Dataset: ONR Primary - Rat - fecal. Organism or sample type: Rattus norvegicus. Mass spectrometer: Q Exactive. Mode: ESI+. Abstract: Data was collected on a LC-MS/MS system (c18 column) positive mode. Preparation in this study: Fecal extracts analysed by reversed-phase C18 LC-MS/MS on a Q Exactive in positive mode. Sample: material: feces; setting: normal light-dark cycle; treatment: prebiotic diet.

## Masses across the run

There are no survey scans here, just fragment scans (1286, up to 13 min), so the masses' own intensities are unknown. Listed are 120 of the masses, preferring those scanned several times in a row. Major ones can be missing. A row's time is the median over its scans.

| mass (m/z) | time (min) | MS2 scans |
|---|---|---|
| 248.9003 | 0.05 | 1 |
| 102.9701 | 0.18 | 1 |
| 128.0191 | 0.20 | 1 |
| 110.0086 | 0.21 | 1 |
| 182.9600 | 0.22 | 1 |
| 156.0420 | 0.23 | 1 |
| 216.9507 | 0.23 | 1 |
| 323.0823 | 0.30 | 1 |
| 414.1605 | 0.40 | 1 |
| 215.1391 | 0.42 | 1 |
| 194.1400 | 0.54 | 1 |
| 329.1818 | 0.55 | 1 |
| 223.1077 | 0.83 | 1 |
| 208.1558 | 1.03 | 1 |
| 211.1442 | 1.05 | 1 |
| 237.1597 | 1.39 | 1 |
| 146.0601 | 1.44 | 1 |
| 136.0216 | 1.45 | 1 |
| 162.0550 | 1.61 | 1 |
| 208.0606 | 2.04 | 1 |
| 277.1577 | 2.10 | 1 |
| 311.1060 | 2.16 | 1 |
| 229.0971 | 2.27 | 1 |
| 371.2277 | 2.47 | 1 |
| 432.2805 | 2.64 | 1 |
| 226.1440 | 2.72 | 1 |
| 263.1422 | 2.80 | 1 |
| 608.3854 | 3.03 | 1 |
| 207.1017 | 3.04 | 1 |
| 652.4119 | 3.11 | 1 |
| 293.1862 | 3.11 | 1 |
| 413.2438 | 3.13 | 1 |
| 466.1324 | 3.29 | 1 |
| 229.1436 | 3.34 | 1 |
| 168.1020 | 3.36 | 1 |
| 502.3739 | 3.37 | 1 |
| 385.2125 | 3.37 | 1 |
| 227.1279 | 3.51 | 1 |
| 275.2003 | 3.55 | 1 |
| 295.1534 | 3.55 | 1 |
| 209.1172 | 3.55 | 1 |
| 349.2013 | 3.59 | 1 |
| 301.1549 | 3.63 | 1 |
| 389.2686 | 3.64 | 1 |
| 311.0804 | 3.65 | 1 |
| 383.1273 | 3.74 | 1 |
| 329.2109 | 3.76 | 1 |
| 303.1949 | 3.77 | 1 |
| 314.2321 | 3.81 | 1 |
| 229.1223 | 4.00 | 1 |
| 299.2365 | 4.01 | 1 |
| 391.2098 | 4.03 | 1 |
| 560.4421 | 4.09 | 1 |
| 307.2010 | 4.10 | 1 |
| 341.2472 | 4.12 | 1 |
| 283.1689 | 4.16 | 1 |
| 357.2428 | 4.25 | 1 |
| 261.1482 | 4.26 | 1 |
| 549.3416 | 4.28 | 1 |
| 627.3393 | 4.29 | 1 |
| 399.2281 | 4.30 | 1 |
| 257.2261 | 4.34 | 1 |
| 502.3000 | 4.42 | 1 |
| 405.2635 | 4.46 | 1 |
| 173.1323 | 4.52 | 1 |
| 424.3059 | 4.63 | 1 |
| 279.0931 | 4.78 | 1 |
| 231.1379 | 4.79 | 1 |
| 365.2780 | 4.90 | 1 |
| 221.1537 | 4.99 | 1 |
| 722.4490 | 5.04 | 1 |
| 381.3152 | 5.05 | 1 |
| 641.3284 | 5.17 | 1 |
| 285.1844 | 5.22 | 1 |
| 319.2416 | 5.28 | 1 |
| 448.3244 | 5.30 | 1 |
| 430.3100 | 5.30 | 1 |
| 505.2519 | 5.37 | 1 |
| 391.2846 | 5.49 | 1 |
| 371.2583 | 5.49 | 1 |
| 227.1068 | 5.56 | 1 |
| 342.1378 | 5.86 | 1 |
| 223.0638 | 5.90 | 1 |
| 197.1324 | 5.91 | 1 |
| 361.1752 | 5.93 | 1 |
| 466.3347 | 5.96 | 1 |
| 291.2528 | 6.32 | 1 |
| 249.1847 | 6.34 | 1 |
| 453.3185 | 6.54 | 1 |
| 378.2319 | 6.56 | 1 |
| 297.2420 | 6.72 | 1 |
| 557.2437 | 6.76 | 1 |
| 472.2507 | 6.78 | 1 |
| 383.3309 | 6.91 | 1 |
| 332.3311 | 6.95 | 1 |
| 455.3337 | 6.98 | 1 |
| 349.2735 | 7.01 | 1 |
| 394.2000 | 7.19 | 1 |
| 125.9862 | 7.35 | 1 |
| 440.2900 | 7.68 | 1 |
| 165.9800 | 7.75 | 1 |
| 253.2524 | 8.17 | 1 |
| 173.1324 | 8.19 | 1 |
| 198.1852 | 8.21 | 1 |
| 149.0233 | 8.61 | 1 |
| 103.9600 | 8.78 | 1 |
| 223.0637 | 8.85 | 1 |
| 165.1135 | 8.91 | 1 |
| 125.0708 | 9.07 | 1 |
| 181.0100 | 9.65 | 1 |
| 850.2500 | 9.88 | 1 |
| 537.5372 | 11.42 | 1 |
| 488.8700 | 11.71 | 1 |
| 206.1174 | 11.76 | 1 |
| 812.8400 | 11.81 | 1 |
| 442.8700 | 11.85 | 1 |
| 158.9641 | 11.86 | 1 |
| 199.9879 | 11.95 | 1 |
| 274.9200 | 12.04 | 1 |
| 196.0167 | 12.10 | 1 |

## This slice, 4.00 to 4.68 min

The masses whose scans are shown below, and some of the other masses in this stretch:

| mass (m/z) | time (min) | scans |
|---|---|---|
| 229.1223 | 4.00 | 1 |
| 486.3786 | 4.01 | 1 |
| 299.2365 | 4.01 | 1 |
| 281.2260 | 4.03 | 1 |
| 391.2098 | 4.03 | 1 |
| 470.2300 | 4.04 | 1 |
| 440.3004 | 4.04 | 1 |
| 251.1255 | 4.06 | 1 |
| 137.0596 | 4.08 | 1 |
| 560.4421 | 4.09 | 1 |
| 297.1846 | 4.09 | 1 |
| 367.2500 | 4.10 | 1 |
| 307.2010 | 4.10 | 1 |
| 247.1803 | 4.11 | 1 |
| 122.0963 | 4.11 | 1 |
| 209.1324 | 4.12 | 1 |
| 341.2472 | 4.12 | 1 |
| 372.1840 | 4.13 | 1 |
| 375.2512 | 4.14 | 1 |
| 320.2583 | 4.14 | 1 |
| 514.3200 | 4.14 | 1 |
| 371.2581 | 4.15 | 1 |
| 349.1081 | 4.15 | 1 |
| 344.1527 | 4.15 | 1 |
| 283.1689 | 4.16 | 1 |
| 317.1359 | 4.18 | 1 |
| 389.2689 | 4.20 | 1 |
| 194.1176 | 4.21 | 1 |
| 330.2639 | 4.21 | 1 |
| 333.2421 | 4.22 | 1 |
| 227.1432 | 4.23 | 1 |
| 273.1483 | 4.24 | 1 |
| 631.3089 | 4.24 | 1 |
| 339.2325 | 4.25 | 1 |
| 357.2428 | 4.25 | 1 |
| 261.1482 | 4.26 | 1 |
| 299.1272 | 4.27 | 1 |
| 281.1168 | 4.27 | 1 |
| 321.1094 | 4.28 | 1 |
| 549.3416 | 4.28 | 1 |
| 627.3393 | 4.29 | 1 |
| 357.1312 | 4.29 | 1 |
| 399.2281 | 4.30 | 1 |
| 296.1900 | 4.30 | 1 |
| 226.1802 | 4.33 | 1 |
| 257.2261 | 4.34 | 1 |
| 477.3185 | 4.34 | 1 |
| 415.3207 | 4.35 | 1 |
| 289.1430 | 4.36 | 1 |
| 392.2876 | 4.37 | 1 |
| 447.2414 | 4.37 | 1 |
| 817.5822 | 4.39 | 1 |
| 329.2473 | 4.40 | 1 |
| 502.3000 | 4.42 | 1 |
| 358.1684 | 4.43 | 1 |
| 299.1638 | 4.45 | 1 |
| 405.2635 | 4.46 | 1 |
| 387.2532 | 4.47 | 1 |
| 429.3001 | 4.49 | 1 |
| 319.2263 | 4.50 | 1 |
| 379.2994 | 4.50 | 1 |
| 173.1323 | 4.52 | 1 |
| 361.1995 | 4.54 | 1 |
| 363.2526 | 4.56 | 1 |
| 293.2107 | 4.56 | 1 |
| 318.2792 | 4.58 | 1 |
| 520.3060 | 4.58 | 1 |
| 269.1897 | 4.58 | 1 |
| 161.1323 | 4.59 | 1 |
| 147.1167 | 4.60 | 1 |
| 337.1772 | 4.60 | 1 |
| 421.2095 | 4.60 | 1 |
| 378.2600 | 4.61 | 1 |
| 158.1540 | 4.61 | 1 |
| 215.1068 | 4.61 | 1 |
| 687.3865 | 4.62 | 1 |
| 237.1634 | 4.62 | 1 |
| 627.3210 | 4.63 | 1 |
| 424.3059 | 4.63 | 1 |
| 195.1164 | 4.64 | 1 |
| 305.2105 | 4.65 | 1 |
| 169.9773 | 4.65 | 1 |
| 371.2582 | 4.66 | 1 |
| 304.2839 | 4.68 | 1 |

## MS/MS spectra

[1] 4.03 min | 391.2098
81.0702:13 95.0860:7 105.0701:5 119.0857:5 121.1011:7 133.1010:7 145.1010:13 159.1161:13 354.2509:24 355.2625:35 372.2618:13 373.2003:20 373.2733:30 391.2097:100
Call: C20H32NaO6+; most likely C20H32O6 as [M+Na]+. No structure assigned.
Annotated peaks: 391.2097 C20H32NaO6+ (precursor); 373.2003 C20H30NaO5+ loss of H2O; 159.1161 C12H15+; 145.1010 C11H13+; 133.1010 C10H13+; 121.1011 C9H13+; 119.0857 C9H11+; 105.0701 C8H9+; 95.0860 C7H11+; 81.0702 C6H9+

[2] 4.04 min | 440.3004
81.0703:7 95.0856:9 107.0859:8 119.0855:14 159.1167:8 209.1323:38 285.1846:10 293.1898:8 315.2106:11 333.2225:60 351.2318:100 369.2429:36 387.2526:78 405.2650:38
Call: C24H42NO6+; most likely C24H38O6 as [M+NH4]+. No structure assigned. Class: Steroids and steroid derivatives.
Annotated peaks: 405.2650 C24H37O5+ loss of H2O + NH3; 387.2526 C24H35O4+ loss of 2 H2O + NH3; 369.2429 C24H33O3+; 351.2318 C24H31O2+; 293.1898 C21H25O+; 209.1323 C16H17+; 159.1167 C12H15+; 119.0855 C9H11+; 107.0859 C8H11+; 95.0856 C7H11+; 81.0703 C6H9+
Structure candidates for C24H38O6 [M+NH4]+, most likely first: CC(CCC(=O)O)C1CCC2C3C(=O)C(O)C4CC(O)CCC4(C)C3CC(O)C12C, p=0.15; CC(CCC(=O)O)C1CCC2C3C(O)CC4CC(O)CCC4(C)C3C(=O)C(O)C12C, p=0.11; CC(CCC(=O)O)C1CCC2C3C(O)CC4CC(=O)C(O)CC4(C)C3CC(O)C12C, p=0.05; none of these, p=0.69

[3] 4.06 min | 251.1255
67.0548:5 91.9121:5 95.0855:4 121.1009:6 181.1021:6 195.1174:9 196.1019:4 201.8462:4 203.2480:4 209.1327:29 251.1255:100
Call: Best ion formula, uncertain: C12H20NaO4+. A better scan would help confirm this.

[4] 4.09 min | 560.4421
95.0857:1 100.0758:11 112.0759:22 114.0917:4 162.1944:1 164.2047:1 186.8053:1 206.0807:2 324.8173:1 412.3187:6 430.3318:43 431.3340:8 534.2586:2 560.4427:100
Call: C33H58N3O4+; most likely C33H57N3O4 as [M+H]+. No structure assigned.
Annotated peaks: 560.4427 C33H58N3O4+ (precursor); 430.3318 C27H44NO3+ loss of C6H14N2O; 412.3187 C22H42N3O4+ loss of C11H16; 206.0807 C11H12NO3+; 114.0917 C6H12NO+; 112.0759 C6H10NO+; 100.0758 C5H10NO+
Structure candidates for C33H57N3O4 [M+H]+, most likely first: CC(=O)NCCCCNCCCNC(=O)CC=C(C)C1CCC2C3C(O)CC4CC(O)CCC4(C)C3CCC12C (in silico), p=0.17; none of these, p=0.83

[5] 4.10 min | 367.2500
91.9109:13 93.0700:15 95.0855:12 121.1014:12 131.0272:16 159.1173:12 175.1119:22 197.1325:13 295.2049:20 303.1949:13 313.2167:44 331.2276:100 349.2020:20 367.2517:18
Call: Low-mass fragments fit 159.1173 C12H15+, 121.1014 C9H13+, 95.0855 C7H11+, 93.0700 C7H9+.

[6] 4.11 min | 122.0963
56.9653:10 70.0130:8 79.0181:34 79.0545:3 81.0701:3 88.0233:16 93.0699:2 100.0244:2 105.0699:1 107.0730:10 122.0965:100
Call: C8H12N+; most likely C8H11N as [M+H]+. No structure assigned.

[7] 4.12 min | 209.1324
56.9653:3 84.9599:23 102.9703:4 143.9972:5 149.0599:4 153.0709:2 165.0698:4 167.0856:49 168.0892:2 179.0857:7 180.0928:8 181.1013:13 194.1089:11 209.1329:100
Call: Best ion formula, uncertain: C16H17+.
Annotated peaks: 209.1329 C16H17+ (precursor); 194.1089 C15H14+•; 181.1013 C14H13+ loss of C2H4; 180.0928 C14H12+•; 179.0857 C14H11+ loss of C2H6; 167.0856 C13H11+ loss of C3H6; 165.0698 C13H9+ loss of C3H8; 153.0709 C12H9+ loss of C4H8

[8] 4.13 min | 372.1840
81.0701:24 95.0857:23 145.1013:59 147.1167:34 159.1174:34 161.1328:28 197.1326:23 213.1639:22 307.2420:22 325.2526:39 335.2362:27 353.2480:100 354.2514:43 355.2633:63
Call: Low-mass fragments fit 161.1328 C12H17+, 159.1174 C12H15+, 147.1167 C11H15+, 145.1013 C11H13+, 95.0857 C7H11+, 81.0701 C6H9+.

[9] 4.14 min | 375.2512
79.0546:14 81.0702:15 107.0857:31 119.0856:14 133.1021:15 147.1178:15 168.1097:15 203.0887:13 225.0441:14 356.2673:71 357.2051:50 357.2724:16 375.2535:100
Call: Best ion formula, uncertain: C23H35O4+. A better scan would help confirm this.

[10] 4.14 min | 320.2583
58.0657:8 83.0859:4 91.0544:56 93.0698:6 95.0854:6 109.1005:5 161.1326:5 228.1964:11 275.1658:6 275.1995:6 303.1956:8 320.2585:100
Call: C20H34NO2+; most likely C20H34NO2 as [M]+. No structure assigned. Class: Benzene and substituted derivatives.
Annotated peaks: 320.2585 C20H34NO2+ (precursor); 228.1964 C13H26NO2+ loss of C7H8; 161.1326 C12H17+ loss of C8H17NO2; 109.1005 C8H13+; 95.0854 C7H11+; 93.0698 C7H9+; 91.0544 C7H7+; 83.0859 C6H11+; 58.0657 C3H8N+
Structure candidates for C20H34NO2 [M]+, most likely first: C[N+](C)(CCCCCCCCCCC(=O)O)Cc1ccccc1 (in silico), p=0.17; none of these, p=0.83

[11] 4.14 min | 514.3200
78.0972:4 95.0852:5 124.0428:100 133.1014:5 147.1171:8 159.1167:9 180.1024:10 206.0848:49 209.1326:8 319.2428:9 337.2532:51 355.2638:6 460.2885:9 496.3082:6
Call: [M+H]+ of C27H47NO6S; a weak lead is CC(CCC(=O)NCCS(C)(=O)=O)C1CCC2C3C(O)CC4CC(O)CCC4(C)C3CC(O)C12C or something close to it. Class: Steroids and steroid derivatives.
Annotated peaks: 496.3082 C27H46NO5S+ loss of H2O; 460.2885 C27H42NO3S+ loss of 3 H2O; 355.2638 C24H35O2+; 337.2532 C24H33O+; 319.2428 C24H31+; 209.1326 C16H17+; 206.0848 C8H16NO3S+; 180.1024 C10H14NO2+; 159.1167 C12H15+; 147.1171 C11H15+; 133.1014 C10H13+; 124.0428 C3H10NO2S+; 95.0852 C7H11+
Structure candidates for C27H47NO6S [M+H]+, most likely first: CC(CCC(=O)NCCS(C)(=O)=O)C1CCC2C3C(O)CC4CC(O)CCC4(C)C3CC(O)C12C, p=0.25; CC(CCC(=O)NCCS(C)(=O)=O)C1CCC2C3C(O)C(O)C4CC(O)CCC4(C)C3CCC12C (in silico), p=0.06; none of these, p=0.69

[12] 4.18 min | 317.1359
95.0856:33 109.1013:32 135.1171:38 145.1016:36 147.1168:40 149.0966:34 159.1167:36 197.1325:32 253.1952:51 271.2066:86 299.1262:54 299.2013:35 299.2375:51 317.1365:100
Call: C16H22NaO5+; most likely C16H22O5 as [M+Na]+. No structure assigned. A better scan would help confirm this.
Annotated peaks: 317.1365 C16H22NaO5+ (precursor); 299.1262 C16H20NaO4+ loss of H2O; 197.1325 C15H17+; 159.1167 C12H15+ loss of C4H7NaO5; 149.0966 C10H13O+ loss of C6H9NaO4; 147.1168 C11H15+ loss of C5H7NaO5; 145.1016 C11H13+ loss of C5H9NaO5; 135.1171 C10H15+ loss of C6H7NaO5; 109.1013 C8H13+; 95.0856 C7H11+

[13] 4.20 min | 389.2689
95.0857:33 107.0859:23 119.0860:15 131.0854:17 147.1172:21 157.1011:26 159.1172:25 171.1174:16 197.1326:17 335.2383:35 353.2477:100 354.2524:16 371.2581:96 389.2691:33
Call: C24H37O4+; most likely C24H40O6 as [M+H-2H2O]+. No structure assigned. Class: Steroids and steroid derivatives.
Annotated peaks: 389.2691 C24H37O4+ (precursor); 371.2581 C24H35O3+ loss of H2O; 353.2477 C24H33O2+ loss of 2 H2O; 335.2383 C24H31O+ loss of 3 H2O; 197.1326 C15H17+ loss of C9H20O4; 171.1174 C13H15+; 159.1172 C12H15+; 157.1011 C12H13+; 147.1172 C11H15+; 131.0854 C10H11+; 119.0860 C9H11+; 107.0859 C8H11+; 95.0857 C7H11+
Structure candidates, most likely first: 3beta,7alpha,12alpha-Trihydroxychol-5-en-24-oic Acid, CC(CCC(=O)O)C1CCC2C3C(O)C=C4CC(O)CCC4(C)C3CC(O)C12C as [M+H-H2O]+, p=0.11; CC(CCC(=O)O)C1CCC2C3C(O)C(O)C4CC(O)CCC4(C)C3CC(O)C12C as [M+H-2H2O]+, p=0.05; CC(CCC(=O)O)C1CCC2C3C(=O)C(O)C4CC(O)CCC4(C)C3CCC12C as [M+H-H2O]+, p=0.04; none of these, p=0.80

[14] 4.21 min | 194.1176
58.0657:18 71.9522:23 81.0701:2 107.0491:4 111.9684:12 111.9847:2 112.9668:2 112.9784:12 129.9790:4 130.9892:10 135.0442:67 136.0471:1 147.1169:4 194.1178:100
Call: C11H16NO2+; most likely C11H16NO2 as [M]+. No structure assigned.
Annotated peaks: 194.1178 C11H16NO2+ (precursor); 135.0442 C8H7O2+ loss of C3H9N; 107.0491 C7H7O+ loss of C4H9NO; 58.0657 C3H8N+ loss of C8H8O2
Structure candidates for C11H16NO2 [M]+, most likely first: (4-carboxyphenyl)methyl-trimethylazanium, C[N+](C)(C)Cc1ccc(C(=O)O)cc1, p=0.48; (3-carboxyphenyl)methyl-trimethylazanium, C[N+](C)(C)Cc1cccc(C(=O)O)c1, p=0.03; none of these, p=0.49

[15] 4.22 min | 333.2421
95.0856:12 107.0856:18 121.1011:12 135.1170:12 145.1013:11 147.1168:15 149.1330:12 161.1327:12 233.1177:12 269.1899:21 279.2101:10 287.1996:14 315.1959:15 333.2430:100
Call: C21H33O3+; most likely C21H32O3 as [M+H]+. No structure assigned. Class: Steroids and steroid derivatives.
Annotated peaks: 333.2430 C21H33O3+ (precursor); 279.2101 C21H27+ loss of 3 H2O; 269.1899 C19H25O+; 233.1177 C14H17O3+ loss of C7H16; 161.1327 C12H17+ loss of C9H16O3; 149.1330 C11H17+ loss of C10H16O3; 147.1168 C11H15+ loss of C10H18O3; 145.1013 C11H13+ loss of C10H20O3; 135.1170 C10H15+ loss of C11H18O3; 121.1011 C9H13+; 107.0856 C8H11+; 95.0856 C7H11+
Structure candidates for C21H32O3 [M+H]+, most likely first: Alfaxalone, CC(=O)C1CCC2C3CCC4CC(O)CCC4(C)C3C(=O)CC12C, p=0.14; 5beta-dihydrodeoxycorticosterone, CC12CCC(=O)CC1CCC1C2CCC2(C)C(C(=O)CO)CCC12, p=0.10; CC(O)C1CCC2C3C(=O)C=C4CC(O)CCC4(C)C3CCC12C, p=0.07; oxymetholone, CC12CC(=CO)C(=O)CC1CCC1C2CCC2(C)C1CCC2(C)O, p=0.05; none of these, p=0.64

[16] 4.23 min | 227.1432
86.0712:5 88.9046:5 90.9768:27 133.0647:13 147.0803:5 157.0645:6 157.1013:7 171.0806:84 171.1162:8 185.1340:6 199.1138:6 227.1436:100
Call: Composition C16H19O+; not identified further.
Annotated peaks: 227.1436 C16H19O+ (precursor); 171.1162 C13H15+ loss of C3H4O; 171.0806 C12H11O+ loss of C4H8; 157.1013 C12H13+ loss of C4H6O; 157.0645 C11H9O+ loss of C5H10; 147.0803 C10H11O+ loss of C6H8; 133.0647 C9H9O+ loss of C7H10

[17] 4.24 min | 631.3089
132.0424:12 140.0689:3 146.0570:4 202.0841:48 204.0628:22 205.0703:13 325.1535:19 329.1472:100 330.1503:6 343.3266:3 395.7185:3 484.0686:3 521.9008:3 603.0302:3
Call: Best ion formula, uncertain: C33H44N4NaO7+.
Annotated peaks: 325.1535 C17H22N2NaO3+; 204.0628 C9H11NNaO3+; 202.0841 C10H13NNaO2+; 132.0424 C6H7NNaO+
Structure candidates for C33H44N4O7 [M+Na]+, most likely first: CCC1=C(C)C(Cc2[nH]c(Cc3[nH]c(CC4NC(=O)C(C)=C4CCO)c(C)c3CCC(=O)O)c(CCC(=O)O)c2C)NC1=O, p=0.25; none of these, p=0.75

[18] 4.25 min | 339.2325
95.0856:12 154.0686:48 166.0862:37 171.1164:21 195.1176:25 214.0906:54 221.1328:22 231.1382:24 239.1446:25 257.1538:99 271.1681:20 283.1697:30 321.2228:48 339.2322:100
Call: Best ion formula, uncertain: C23H31O2+. A better scan would help confirm this.
Annotated peaks: 339.2322 C23H31O2+ (precursor); 321.2228 C23H29O+ loss of H2O; 283.1697 C19H23O2+ loss of C4H8; 257.1538 C17H21O2+ loss of C6H10; 231.1382 C15H19O2+ loss of C8H12; 221.1328 C17H17+ loss of C6H14O2; 195.1176 C15H15+ loss of C8H16O2; 171.1164 C13H15+ loss of C10H16O2; 95.0856 C7H11+

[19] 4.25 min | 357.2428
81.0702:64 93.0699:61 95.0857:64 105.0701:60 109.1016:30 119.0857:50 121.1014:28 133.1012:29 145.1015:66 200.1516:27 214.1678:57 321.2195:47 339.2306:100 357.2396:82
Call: Composition C23H33O3+; not identified further. A better scan would help confirm this.
Annotated peaks: 357.2396 C23H33O3+ (precursor); 145.1015 C11H13+; 133.1012 C10H13+; 121.1014 C9H13+; 119.0857 C9H11+; 109.1016 C8H13+; 105.0701 C8H9+; 95.0857 C7H11+; 93.0699 C7H9+; 81.0702 C6H9+
Structure candidates for C23H32O3 [M+H]+, most likely first: C#CC1(OC(C)=O)CCC2C3CC=C4CC(O)CCC4(C)C3CCC21C, p=0.06; CC12CCC(O)CC1=CCC1C2CCC2(C)C1C1CC1C21CCC(=O)O1, p=0.05; 16-Dehydropregnenolone acetate, CC(=O)OC1CCC2(C)C(=CCC3C2CCC2(C)C(C(C)=O)=CCC32)C1, p=0.03; CC12CCC(O)CC1=CCC1C2CCC2(C)C1CCC2(O)c1ccoc1, p=0.03; none of these, p=0.83

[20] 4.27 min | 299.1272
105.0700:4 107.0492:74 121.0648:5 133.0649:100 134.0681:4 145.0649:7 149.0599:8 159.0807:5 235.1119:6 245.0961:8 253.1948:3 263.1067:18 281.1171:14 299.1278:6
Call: [M+H]+, C18H18O4, O=C1OCC(Cc2cccc(O)c2)C1Cc1cccc(O)c1, Enterolactone [level 2]. Belongs to Furanoid lignans.
Annotated peaks: 299.1278 C18H19O4+ (precursor); 281.1171 C18H17O3+ loss of H2O; 263.1067 C18H15O2+ loss of 2 H2O; 245.0961 C18H13O+ loss of 3 H2O; 235.1119 C17H15O+ loss of CH2O2 + H2O; 159.0807 C11H11O+ loss of C7H8O3; 149.0599 C9H9O2+ loss of C9H10O2; 145.0649 C10H9O+ loss of C8H10O3; 133.0649 C9H9O+ loss of C9H10O3; 121.0648 C8H9O+ loss of C10H10O3; 107.0492 C7H7O+ from *Cc1cccc(O)c1; 105.0700 C8H9+ loss of C10H10O4

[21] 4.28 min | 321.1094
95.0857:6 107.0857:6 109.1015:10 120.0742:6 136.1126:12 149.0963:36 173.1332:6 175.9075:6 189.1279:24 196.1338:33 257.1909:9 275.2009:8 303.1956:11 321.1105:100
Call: Comes out with scan 20, and the two masses fit one molecule, C18H18O4, as [M+H]+ there and [M+Na]+ here. The ion is then C18H18NaO4+.

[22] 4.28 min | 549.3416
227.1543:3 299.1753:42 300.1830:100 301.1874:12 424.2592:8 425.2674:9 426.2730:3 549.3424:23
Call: Best ion formula, uncertain: C32H45N4O4+. A better scan would help confirm this.
Annotated peaks: 549.3424 C32H45N4O4+ (precursor); 424.2592 C25H34N3O3+ loss of C7H11NO; 300.1830 C18H24N2O2+•; 299.1753 C18H23N2O2+

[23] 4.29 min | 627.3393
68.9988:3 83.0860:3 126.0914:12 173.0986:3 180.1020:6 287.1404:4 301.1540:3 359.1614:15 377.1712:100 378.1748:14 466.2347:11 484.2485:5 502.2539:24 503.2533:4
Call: Best ion formula, uncertain: C33H47N4O8+.
Annotated peaks: 502.2539 C26H36N3O7+ loss of C7H11NO; 484.2485 C31H34NO4+; 466.2347 C26H32N3O5+ loss of C7H15NO3; 377.1712 C19H25N2O6+; 359.1614 C19H23N2O5+; 180.1020 C10H14NO2+; 126.0914 C7H12NO+

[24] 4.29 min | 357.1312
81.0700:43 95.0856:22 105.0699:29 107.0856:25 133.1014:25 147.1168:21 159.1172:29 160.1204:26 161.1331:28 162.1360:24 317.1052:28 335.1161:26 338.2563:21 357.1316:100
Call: Composition C18H22NaO6+; not identified further. This ion alone may not settle the call.
Annotated peaks: 357.1316 C18H22NaO6+ (precursor); 161.1331 C12H17+ loss of C6H5NaO6; 159.1172 C12H15+ loss of C6H7NaO6; 147.1168 C11H15+; 133.1014 C10H13+; 107.0856 C8H11+; 105.0699 C8H9+; 95.0856 C7H11+; 81.0700 C6H9+

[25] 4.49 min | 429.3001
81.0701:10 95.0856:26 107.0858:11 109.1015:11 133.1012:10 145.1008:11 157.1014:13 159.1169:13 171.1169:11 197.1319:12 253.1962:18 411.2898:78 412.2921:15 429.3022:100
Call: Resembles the [M+H-2H2O]+ spectrum of a known compound (CC(CCCC(CO)C(=O)O)C1CCC2C3C(O)CC4CC(O)CCC4(C)C3CC(O)C12C, m/z 431.3156); the precursor differs by -H2. That gives C27H41O4+. The link is tentative.
Annotated peaks: 429.3022 C27H41O4+ (precursor); 411.2898 C27H39O3+ loss of H2O; 253.1962 C19H25+ loss of C8H16O4; 197.1319 C15H17+; 171.1169 C13H15+; 159.1169 C12H15+; 157.1014 C12H13+; 145.1008 C11H13+; 133.1012 C10H13+; 109.1015 C8H13+; 107.0858 C8H11+; 95.0856 C7H11+

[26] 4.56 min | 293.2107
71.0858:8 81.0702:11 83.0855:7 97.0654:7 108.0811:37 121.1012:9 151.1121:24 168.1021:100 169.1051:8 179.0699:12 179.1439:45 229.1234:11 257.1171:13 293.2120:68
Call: Best ion formula, uncertain: C18H29O3+. Much of the strong signal is not assigned to this ion.

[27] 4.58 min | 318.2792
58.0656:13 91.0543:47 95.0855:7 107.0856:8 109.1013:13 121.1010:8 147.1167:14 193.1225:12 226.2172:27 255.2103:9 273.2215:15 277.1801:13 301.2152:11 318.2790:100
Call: C21H36NO+; most likely C21H36NO as [M]+. No structure assigned.
Annotated peaks: 318.2790 C21H36NO+ (precursor); 273.2215 C19H29O+ loss of C2H7N; 255.2103 C19H27+; 226.2172 C14H28NO+ loss of C7H8; 147.1167 C11H15+ loss of C10H21NO; 121.1010 C9H13+ loss of C12H23NO; 109.1013 C8H13+; 107.0856 C8H11+; 95.0855 C7H11+; 91.0543 C7H7+; 58.0656 C3H8N+
Structure candidates for C21H36NO [M]+, most likely first: CC(=O)CCCCCCCCCC[N+](C)(C)Cc1ccccc1 (in silico), p=0.25; none of these, p=0.75

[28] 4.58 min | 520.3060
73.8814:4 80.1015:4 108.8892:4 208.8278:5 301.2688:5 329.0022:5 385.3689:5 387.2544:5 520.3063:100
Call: Composition C27H47NNaO5S+; not identified further. This ion alone may not settle the call.

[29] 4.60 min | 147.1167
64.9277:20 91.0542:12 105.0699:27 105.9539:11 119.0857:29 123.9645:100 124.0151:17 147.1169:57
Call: Best ion formula, uncertain: C11H15+. Much of the strong signal is not assigned to this ion.

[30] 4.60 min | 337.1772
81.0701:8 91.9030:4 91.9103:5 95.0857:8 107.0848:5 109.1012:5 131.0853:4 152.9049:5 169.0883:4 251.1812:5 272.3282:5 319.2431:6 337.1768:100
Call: Best ion formula, uncertain: C20H26NaO3+. A better scan would help confirm this.

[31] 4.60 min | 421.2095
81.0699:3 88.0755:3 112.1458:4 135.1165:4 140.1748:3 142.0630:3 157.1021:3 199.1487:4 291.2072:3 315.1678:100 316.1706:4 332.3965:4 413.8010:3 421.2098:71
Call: Best ion formula, uncertain: C23H30N2NaO4+.
Annotated peaks: 421.2098 C23H30N2NaO4+ (precursor); 315.1678 C16H24N2NaO3+ loss of C7H6O

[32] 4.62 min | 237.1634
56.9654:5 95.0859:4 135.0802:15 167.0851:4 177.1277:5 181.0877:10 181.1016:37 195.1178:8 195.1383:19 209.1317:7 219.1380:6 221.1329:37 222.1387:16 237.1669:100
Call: Losses from the precursor: C2H4 to 209.1317, C3H6 to 195.1178, C4H8 to 181.1016. Low-mass fragments fit 95.0859 C7H11+.

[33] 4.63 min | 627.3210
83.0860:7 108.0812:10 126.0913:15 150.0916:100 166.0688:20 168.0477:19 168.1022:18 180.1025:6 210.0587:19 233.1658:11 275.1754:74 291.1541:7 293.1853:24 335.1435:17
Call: Best ion formula, uncertain: C33H47N4O6S+.
Annotated peaks: 293.1853 C16H25N2O3+; 291.1541 C16H23N2OS+; 275.1754 C16H23N2O2+; 233.1658 C14H21N2O+; 210.0587 C10H12NO2S+; 180.1025 C10H14NO2+; 168.1022 C9H14NO2+; 168.0477 C8H10NOS+; 166.0688 C9H12NS+; 150.0916 C9H12NO+; 126.0913 C7H12NO+; 108.0812 C7H10N+; 83.0860 C6H11+

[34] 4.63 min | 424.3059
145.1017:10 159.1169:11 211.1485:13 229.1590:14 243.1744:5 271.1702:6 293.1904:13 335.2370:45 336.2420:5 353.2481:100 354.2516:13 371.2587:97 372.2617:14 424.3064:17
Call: Likely 3-Dehydrocholic acid, CC(CCC(=O)O)C1CCC2C3C(O)CC4CC(=O)CCC4(C)C3CC(O)C12C or a close isomer (C24H38O5, [M+NH4]+). Class: Steroids and steroid derivatives.
Annotated peaks: 424.3064 C24H42NO5+ (precursor); 371.2587 C24H35O3+ loss of 2 H2O + NH3; 353.2481 C24H33O2+; 335.2370 C24H31O+; 293.1904 C21H25O+; 229.1590 C16H21O+; 211.1485 C16H19+; 159.1169 C12H15+; 145.1017 C11H13+
Structure candidates for C24H38O5 [M+NH4]+, most likely first: 3-Dehydrocholic acid, CC(CCC(=O)O)C1CCC2C3C(O)CC4CC(=O)CCC4(C)C3CC(O)C12C, p=0.38; none of these, p=0.62

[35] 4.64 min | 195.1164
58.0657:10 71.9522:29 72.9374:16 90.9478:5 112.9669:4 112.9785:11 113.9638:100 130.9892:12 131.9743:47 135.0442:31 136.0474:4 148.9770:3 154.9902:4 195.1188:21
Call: Best ion formula, uncertain: C15H15+. This ion alone may not settle the call. Much of the strong signal is not assigned to this ion.

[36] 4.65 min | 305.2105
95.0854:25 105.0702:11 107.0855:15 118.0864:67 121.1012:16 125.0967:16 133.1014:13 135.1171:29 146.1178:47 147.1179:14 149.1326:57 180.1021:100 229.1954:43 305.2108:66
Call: Composition C19H29O3+; not identified further. A better scan would help confirm this.
Annotated peaks: 305.2108 C19H29O3+ (precursor); 229.1954 C17H25+ loss of C2H4O3; 149.1326 C11H17+ loss of C8H12O3; 147.1179 C11H15+ loss of C8H14O3; 135.1171 C10H15+ loss of C9H14O3; 133.1014 C10H13+ loss of C9H16O3; 125.0967 C8H13O+ loss of C11H16O2; 121.1012 C9H13+ loss of C10H16O3; 107.0855 C8H11+ loss of C11H18O3; 105.0702 C8H9+; 95.0854 C7H11+

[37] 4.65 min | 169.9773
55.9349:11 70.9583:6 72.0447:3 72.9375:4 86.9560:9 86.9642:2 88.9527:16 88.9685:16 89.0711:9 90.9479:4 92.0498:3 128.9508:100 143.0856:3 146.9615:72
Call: Likely inorganic or metal-containing ion.

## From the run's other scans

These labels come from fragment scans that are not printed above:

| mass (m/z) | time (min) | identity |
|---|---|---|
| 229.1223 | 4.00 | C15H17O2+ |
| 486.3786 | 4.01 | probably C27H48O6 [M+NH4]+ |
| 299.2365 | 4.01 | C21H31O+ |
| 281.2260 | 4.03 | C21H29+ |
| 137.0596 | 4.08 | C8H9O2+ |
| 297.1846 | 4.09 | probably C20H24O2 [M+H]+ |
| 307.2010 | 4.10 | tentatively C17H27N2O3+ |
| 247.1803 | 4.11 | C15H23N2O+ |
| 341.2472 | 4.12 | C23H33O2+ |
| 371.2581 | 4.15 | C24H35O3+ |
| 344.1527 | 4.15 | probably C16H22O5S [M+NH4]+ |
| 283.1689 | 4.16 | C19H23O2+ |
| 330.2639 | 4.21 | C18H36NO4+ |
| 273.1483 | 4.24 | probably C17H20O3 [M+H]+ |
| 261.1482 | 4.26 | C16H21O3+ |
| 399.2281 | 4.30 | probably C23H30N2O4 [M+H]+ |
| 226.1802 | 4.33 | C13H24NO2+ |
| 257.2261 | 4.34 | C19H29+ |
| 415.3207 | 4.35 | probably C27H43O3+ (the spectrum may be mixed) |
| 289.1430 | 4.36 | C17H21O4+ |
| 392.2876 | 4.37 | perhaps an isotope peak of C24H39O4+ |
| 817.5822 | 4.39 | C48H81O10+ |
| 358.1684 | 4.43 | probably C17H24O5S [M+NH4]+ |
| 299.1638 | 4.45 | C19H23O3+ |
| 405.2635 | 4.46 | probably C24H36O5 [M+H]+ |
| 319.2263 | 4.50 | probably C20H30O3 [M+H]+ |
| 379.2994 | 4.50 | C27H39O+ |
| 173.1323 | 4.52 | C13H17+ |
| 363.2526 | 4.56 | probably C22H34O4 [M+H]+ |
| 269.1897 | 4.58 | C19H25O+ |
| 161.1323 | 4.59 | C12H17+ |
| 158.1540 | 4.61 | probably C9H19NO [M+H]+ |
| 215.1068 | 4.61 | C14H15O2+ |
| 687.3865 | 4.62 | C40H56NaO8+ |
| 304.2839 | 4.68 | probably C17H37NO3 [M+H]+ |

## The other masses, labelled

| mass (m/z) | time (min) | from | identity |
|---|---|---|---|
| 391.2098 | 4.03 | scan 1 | probably C20H32O6 [M+Na]+ |
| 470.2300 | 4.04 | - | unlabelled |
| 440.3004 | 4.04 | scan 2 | probably C24H38O6 [M+NH4]+ |
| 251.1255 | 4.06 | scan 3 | tentatively C12H20NaO4+ |
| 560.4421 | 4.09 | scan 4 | probably C33H57N3O4 [M+H]+ |
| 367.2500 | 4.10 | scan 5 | unlabelled |
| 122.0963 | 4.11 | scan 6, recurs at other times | probably C8H11N [M+H]+ (perhaps background, or a peak's tail) |
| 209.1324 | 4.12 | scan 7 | tentatively C16H17+ |
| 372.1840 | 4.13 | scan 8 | unlabelled |
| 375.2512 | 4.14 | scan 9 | tentatively C23H35O4+ |
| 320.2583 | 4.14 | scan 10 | probably C20H34NO2 [M]+ |
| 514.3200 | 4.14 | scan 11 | tentatively CC(CCC(=O)NCCS(C)(=O)=O)C1CCC2C3C(O)CC4CC(O)CCC4(C)C3CC(O)C12C or an isomer, C27H47NO6S [M+H]+ |
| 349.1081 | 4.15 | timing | probably [M+Na]+ of the molecule that gives 344.1527 (C16H22O5S) |
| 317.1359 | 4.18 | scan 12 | probably C16H22O5 [M+Na]+ |
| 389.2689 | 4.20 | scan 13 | probably C24H40O6 [M+H-2H2O]+ |
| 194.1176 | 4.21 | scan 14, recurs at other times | probably C11H16NO2 [M]+ (perhaps background, or a peak's tail) |
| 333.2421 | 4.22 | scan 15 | probably C21H32O3 [M+H]+ |
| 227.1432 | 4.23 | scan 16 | C16H19O+ |
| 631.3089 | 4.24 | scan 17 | tentatively C33H44N4NaO7+ |
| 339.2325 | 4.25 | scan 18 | tentatively C23H31O2+ |
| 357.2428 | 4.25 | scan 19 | probably C23H33O3+ |
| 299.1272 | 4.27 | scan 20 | putatively Enterolactone, C18H18O4 [M+H]+ |
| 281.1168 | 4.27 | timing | probably [M+H-H2O]+ of the molecule that gives 299.1272 (putatively Enterolactone) |
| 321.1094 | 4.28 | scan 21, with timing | probably [M+Na]+ of the molecule that gives 299.1272 (putatively Enterolactone) |
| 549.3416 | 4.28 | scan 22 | tentatively C32H45N4O4+ |
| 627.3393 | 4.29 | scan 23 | tentatively C33H47N4O8+ |
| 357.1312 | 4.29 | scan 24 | probably C18H22NaO6+ |
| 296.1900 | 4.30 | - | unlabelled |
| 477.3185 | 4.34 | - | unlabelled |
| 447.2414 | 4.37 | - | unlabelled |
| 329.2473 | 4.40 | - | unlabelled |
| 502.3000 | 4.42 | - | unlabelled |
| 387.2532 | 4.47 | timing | probably [M+H-H2O]+ of the molecule that gives 405.2635 (C24H36O5) |
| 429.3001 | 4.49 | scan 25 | C27H41O4+ |
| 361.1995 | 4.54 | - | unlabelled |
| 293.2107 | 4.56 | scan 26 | tentatively C18H29O3+ (the spectrum may be mixed) |
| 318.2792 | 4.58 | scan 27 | probably C21H36NO [M]+ |
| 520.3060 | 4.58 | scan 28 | probably C27H47NNaO5S+ |
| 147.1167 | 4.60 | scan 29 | tentatively C11H15+ (the spectrum may be mixed) |
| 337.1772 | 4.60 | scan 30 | tentatively C20H26NaO3+ |
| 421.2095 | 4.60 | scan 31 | tentatively C23H30N2NaO4+ |
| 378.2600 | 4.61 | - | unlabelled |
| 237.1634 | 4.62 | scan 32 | unlabelled |
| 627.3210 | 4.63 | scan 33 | tentatively C33H47N4O6S+ |
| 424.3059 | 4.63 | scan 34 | likely 3-Dehydrocholic acid or an isomer, C24H38O5 [M+NH4]+ |
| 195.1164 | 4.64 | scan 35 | tentatively C15H15+ (the spectrum may be mixed) |
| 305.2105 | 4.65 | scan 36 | probably C19H29O3+ |
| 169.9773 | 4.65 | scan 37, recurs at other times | probably an inorganic or metal-containing ion (perhaps background, or a peak's tail) |
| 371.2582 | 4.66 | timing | probably [M+H-2H2O]+ of the molecule that gives 424.3059 (likely 3-Dehydrocholic acid or an isomer) |

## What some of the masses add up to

- At 4.15 min, 2 masses probably come from one molecule, C16H22O5S: 344.1527 [M+NH4]+ and 349.1081 [M+Na]+.
- At 4.27 min, 3 masses probably come from one molecule, putatively Enterolactone (C18H18O4): 299.1272 [M+H]+, 321.1094 [M+Na]+ and 281.1168 [M+H-H2O]+.
- At 4.46 min, 2 masses probably come from one molecule, C24H36O5: 405.2635 [M+H]+ and 387.2532 [M+H-H2O]+.
- At 4.63 min, 2 masses probably come from one molecule, likely 3-Dehydrocholic acid or an isomer (C24H38O5): 424.3059 [M+NH4]+ and 371.2582 [M+H-2H2O]+.